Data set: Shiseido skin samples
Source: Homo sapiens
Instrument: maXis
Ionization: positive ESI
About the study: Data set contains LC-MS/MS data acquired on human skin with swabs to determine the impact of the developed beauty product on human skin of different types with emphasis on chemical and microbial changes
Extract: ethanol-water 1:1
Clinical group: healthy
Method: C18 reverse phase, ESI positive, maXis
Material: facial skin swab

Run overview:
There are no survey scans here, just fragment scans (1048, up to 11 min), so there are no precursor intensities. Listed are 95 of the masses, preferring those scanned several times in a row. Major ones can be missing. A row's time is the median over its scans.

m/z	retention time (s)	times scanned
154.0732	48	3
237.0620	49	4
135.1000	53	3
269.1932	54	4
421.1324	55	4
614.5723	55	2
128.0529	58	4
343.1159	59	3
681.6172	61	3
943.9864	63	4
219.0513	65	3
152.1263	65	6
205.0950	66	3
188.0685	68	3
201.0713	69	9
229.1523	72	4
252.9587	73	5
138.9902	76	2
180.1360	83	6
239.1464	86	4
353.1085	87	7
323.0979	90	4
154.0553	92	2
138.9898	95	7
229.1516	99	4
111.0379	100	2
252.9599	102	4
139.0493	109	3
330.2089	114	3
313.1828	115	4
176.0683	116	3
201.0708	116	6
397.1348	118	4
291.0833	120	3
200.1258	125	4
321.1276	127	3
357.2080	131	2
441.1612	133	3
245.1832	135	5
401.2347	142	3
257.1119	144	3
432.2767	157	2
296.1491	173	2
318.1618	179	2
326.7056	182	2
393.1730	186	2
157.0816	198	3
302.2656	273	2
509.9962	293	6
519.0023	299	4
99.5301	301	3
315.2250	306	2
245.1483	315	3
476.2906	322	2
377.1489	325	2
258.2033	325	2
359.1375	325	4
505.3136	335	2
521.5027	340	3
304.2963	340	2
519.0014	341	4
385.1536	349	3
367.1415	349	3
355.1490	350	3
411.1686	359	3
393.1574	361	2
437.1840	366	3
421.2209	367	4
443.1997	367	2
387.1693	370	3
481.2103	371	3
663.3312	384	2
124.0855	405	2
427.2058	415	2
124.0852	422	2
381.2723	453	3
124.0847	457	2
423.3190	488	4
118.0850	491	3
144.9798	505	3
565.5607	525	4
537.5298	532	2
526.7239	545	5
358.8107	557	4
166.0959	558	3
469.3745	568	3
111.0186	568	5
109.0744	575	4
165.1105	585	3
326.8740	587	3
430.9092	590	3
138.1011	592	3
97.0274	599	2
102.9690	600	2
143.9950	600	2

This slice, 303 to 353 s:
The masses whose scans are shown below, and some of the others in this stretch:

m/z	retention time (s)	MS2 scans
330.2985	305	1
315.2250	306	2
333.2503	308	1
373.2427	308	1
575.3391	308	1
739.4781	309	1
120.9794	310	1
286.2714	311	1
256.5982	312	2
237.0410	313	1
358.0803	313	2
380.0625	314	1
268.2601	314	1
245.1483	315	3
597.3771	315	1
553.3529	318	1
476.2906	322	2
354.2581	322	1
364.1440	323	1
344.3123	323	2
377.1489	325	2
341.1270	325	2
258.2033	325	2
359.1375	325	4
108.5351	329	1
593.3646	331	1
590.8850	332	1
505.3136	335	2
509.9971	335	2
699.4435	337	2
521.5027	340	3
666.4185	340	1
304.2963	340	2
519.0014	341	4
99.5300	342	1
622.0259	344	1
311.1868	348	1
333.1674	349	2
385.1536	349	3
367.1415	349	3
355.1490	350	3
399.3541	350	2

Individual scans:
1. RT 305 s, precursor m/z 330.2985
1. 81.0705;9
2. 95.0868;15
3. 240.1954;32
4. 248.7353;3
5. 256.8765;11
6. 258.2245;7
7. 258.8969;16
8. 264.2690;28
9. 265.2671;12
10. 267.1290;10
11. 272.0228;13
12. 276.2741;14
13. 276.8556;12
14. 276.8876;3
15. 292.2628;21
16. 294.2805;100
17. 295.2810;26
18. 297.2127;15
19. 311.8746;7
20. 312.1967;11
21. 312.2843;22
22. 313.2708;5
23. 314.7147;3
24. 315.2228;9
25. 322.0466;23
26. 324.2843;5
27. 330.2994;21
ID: Ion formula probably C19H40NO3+.

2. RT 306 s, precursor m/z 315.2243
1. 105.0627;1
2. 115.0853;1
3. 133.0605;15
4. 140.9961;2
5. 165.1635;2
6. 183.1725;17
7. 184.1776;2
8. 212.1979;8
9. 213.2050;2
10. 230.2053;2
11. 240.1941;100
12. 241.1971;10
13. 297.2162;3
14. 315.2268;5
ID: Ion C16H31N2O4+, likely [M+H]+ of C16H30N2O4; structure open. Likely class: Carboxylic acids and derivatives. A better scan would help confirm this.
Fragment ions:
  m/z 315.2268 C16H31N2O4+ precursor
  m/z 240.1941 C14H26NO2+ (loss of C2H5NO2)
  m/z 183.1725 C12H23O+ (loss of C4H8N2O3)
  m/z 133.0605 C4H9N2O3+ (loss of C12H22O)
Ranked candidates for C16H30N2O4 [M+H]+:
  2-[[2-(dodecanoylamino)acetyl]amino]acetic acid, CCCCCCCCCCCC(=O)NCC(=O)NCC(=O)O 0.40
  something else 0.60

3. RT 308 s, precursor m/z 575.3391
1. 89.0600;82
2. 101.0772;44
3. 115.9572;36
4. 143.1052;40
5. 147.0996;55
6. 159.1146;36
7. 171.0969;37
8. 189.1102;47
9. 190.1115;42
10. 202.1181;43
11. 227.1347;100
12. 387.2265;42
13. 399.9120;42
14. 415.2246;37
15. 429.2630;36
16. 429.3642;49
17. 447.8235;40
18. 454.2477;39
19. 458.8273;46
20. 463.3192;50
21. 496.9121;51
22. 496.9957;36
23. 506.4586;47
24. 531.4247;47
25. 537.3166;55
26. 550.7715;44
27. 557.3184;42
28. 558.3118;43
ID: Ion formula probably C29H51O11+. A better scan would help confirm this. Much of the strong signal is not assigned to this ion.

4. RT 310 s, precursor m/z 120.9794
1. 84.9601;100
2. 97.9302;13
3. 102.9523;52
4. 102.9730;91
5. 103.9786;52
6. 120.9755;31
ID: Reads as inorganic or metal-containing ion.

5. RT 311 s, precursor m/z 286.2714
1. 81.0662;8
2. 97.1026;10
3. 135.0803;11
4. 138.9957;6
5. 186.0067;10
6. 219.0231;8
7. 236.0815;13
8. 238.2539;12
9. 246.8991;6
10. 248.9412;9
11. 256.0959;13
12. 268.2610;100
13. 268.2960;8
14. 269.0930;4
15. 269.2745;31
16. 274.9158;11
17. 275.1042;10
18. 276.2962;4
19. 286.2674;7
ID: Ion C17H36NO2+, likely [M+H]+ of C17H35NO2; structure open. A better scan would help confirm this.
Fragment ions:
  m/z 268.2610 C17H34NO+ (loss of H2O)
  m/z 238.2539 C16H32N+ (loss of CH4O2)
  m/z 97.1026 C7H13+ (loss of C10H23NO2)

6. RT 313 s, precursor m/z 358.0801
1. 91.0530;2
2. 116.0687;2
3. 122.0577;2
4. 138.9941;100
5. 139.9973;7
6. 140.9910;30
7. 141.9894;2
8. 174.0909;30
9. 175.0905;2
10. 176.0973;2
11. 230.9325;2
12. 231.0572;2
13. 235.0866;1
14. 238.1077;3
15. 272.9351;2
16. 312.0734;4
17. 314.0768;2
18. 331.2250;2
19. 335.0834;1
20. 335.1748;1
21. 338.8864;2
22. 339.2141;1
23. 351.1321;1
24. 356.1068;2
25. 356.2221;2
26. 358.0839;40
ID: Likely Indomethacin, COc1ccc2c(c1)c(CC(=O)O)c(C)n2C(=O)c1ccc(Cl)cc1 (C19H16ClNO4, [M+H]+).
Fragment ions:
  m/z 358.0839 C19H17ClNO4+ precursor
  m/z 174.0909 C11H12NO+ (loss of C8H5ClO3)
  m/z 138.9941 C7H4ClO+ (*C(=O)c1ccc(Cl)cc1)
Ranked candidates for C19H16ClNO4 [M+H]+:
  Indomethacin, COc1ccc2c(c1)c(CC(=O)O)c(C)n2C(=O)c1ccc(Cl)cc1 0.86
  something else 0.14

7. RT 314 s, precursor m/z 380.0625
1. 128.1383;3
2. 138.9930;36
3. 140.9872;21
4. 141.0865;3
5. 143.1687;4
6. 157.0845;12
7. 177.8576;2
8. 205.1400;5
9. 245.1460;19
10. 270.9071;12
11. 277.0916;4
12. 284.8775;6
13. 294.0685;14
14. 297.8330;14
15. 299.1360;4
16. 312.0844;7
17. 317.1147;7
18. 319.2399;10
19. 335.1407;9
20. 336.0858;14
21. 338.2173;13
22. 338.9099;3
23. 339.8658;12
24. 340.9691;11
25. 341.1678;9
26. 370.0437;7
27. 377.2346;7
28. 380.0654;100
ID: Appears at about the same time as scan 6, and the two masses fit one molecule, C19H16ClNO4, as [M+H]+ there and [M+Na]+ here. The ion is then C19H16ClNNaO4+.

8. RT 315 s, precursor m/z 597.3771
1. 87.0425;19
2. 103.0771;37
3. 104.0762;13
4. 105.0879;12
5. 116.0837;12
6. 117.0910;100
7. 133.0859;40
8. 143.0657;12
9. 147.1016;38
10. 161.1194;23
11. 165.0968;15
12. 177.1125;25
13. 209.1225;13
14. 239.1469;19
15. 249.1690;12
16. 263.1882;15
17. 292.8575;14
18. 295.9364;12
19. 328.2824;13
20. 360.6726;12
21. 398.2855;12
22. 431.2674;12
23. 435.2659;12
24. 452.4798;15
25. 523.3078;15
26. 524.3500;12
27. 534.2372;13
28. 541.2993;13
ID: Small ions: 103.0771 C5H11O2+, 87.0425 C4H7O2+. Formula: undetermined. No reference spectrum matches.

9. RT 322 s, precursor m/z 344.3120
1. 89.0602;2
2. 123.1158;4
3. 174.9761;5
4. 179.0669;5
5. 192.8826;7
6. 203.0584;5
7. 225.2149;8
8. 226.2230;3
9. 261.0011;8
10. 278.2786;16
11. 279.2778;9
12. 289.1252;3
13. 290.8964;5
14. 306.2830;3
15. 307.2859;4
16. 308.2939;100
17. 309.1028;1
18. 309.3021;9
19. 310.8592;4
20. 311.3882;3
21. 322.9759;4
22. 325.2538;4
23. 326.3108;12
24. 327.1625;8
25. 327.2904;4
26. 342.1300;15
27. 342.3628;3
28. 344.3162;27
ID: Composition C20H42NO3+; not identified further. A better scan would help confirm this.
Fragment ions:
  m/z 344.3162 C20H42NO3+ precursor
  m/z 308.2939 C20H38NO+ (loss of 2 H2O)
  m/z 123.1158 C9H15+

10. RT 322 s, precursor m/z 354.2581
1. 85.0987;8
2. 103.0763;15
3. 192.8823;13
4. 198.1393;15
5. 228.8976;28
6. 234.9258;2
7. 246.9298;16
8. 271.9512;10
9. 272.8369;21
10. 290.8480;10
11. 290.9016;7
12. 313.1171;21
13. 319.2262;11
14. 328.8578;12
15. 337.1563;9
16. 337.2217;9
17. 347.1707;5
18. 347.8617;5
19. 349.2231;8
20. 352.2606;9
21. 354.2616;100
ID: Composition C18H37NNaO4+; not identified further. Another ion of the same compound would help confirm this. Much of the strong signal is not assigned to this ion.

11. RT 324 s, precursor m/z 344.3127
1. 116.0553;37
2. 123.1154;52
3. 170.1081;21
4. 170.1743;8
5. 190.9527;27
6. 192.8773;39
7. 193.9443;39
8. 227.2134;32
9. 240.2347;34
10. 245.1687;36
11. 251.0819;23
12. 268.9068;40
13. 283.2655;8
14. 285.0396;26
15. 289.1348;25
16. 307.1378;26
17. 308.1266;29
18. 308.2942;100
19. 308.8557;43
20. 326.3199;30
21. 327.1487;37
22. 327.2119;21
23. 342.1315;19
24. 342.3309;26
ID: Ion formula probably C20H42NO3+. A better scan would help confirm this.

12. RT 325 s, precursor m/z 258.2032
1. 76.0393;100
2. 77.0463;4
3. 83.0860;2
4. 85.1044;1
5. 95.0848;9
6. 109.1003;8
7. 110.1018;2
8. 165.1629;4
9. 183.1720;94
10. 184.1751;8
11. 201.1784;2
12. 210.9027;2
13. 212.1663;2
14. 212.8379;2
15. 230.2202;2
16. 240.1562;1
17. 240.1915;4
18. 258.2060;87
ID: Losses from the precursor: C2H5NO2 to 183.1720. Formula: undetermined. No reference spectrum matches.

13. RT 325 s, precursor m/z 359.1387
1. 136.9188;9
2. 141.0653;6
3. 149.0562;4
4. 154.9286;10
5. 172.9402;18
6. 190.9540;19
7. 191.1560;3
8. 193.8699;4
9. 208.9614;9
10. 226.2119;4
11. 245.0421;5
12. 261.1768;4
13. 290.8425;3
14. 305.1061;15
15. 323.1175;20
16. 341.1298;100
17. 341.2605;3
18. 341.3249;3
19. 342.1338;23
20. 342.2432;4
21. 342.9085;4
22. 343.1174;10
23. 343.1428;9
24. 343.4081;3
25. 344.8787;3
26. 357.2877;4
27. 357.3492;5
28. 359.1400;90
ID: Losses from the precursor: H2O to 341.1298, 2 H2O to 323.1175, 3 H2O to 305.1061. Formula: undetermined. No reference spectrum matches.

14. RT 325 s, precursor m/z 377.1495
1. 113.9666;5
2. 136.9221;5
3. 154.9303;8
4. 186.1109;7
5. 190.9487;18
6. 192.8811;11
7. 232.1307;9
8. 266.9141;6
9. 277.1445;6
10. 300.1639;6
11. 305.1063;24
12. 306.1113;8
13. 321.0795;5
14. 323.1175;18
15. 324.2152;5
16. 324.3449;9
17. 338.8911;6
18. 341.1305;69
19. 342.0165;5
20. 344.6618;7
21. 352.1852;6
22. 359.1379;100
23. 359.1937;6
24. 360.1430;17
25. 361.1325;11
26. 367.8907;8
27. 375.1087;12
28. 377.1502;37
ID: Ion formula probably C22H21N2O4+. A better scan would help confirm this.
Fragment ions:
  m/z 377.1502 C22H21N2O4+ precursor
  m/z 359.1379 C22H19N2O3+ (loss of H2O)
  m/z 341.1305 C22H17N2O2+ (loss of 2 H2O)
  m/z 323.1175 C22H15N2O+ (loss of 3 H2O)
  m/z 305.1063 C22H13N2+
Ranked candidates for C22H20N2O4 [M+H]+:
  2,5-bis(4-methylanilino)terephthalic acid, Cc1ccc(Nc2cc(C(=O)O)c(Nc3ccc(C)cc3)cc2C(=O)O)cc1 0.24
  2,5-bis(2-methylanilino)terephthalic acid, Cc1ccccc1Nc1cc(C(=O)O)c(Nc2ccccc2C)cc1C(=O)O 0.06
  something else 0.70

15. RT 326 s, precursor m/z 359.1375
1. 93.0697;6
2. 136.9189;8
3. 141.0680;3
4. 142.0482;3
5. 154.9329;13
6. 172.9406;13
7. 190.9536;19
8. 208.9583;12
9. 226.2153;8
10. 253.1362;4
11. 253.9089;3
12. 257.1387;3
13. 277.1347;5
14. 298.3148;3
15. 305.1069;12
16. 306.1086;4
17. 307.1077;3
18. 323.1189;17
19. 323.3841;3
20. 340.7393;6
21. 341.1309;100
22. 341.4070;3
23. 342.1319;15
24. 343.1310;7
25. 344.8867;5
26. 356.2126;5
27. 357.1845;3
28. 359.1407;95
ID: Losses from the precursor: 2 H2O to 323.1189, 3 H2O to 305.1069. Formula: undetermined. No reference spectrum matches.

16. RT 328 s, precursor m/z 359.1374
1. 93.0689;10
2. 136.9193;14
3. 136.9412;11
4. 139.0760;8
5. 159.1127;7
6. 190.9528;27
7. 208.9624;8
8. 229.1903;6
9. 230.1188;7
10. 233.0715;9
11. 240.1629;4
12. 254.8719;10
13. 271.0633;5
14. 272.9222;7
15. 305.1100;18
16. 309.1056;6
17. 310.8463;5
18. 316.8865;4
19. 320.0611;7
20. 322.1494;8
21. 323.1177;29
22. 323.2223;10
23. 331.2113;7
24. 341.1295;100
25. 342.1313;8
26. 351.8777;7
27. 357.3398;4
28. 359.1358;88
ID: Losses from the precursor: H2O to 341.1295, 2 H2O to 323.1177. Formula candidates: C22H19N2O3+ 0.34. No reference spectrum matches.

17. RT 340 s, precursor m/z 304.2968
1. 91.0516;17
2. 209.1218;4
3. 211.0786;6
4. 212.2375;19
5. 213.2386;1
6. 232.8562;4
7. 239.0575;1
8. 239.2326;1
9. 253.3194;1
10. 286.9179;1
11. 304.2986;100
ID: Ion formula probably C21H38N+. A better scan would help confirm this.

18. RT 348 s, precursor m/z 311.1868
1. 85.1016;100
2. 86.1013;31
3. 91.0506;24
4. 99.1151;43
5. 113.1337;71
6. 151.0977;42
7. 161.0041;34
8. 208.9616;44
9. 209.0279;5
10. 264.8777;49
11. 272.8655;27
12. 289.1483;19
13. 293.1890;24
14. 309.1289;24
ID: Ion formula probably C14H31O5S+. Another ion of the same compound would help confirm this.

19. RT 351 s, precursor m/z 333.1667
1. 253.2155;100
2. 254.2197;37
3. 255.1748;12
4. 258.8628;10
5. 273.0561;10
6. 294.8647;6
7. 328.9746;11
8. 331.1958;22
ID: Tentatively C12-ae1s (tentative), CCCCCCCCCCCCOCCOS(=O)(=O)O or a related isomer (C14H30O5S, [M+Na]+). A better scan would help confirm this.
Fragment ions:
  m/z 255.1748 C13H28NaOS+ (loss of CH2O4)
  m/z 253.2155 C14H30NaO2+ (loss of SO3)

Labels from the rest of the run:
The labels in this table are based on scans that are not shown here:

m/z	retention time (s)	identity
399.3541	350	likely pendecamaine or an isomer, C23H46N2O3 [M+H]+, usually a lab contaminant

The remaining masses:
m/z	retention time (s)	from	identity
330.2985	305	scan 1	tentatively C19H40NO3+
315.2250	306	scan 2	probably C16H30N2O4 [M+H]+
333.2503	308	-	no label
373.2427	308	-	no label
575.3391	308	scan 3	tentatively C29H51O11+ (the spectrum may be mixed)
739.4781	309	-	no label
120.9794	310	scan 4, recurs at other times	probably an inorganic or metal-containing ion (perhaps background, or a peak's tail)
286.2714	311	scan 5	probably C17H35NO2 [M+H]+
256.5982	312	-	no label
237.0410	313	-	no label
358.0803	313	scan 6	likely Indomethacin, C19H16ClNO4 [M+H]+
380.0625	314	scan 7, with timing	probably [M+Na]+ of the molecule that gives 358.0803 (likely Indomethacin)
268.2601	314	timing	probably [M+H-H2O]+ of the molecule that gives 286.2714 (C17H35NO2)
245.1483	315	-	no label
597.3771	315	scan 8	no label
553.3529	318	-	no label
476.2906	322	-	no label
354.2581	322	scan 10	probably C18H37NNaO4+ (the spectrum may be mixed)
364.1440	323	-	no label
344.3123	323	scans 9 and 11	probably C20H42NO3+
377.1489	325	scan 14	tentatively C22H21N2O4+
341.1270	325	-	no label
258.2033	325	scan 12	no label
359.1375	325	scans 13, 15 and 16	no label
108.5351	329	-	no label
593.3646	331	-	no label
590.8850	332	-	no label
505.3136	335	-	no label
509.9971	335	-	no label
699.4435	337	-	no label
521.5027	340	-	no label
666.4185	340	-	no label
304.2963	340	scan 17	tentatively C21H38N+
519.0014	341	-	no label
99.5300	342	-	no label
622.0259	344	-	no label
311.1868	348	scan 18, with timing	probably [M+H]+ of the molecule that gives 333.1674 (tentatively C12-ae1s (tentative) or an isomer), usually a lab contaminant
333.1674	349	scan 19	tentatively C12-ae1s (tentative) or an isomer, C14H30O5S [M+Na]+, usually a lab contaminant
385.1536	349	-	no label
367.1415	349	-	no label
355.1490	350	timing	probably [M+2Na-H]+ of the molecule that gives 333.1674 (tentatively C12-ae1s (tentative) or an isomer), usually a lab contaminant

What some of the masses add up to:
- At 311 s, 2 masses probably come from one molecule, C17H35NO2: 286.2714 [M+H]+ and 268.2601 [M+H-H2O]+.
- At 313 s, 2 masses probably come from one molecule, likely Indomethacin (C19H16ClNO4): 358.0803 [M+H]+ and 380.0625 [M+Na]+.
- At 349 s, 3 masses probably come from one molecule, tentatively C12-ae1s (tentative) or an isomer (C14H30O5S), usually a lab contaminant: 333.1674 [M+Na]+, 311.1868 [M+H]+ and 355.1490 [M+2Na-H]+.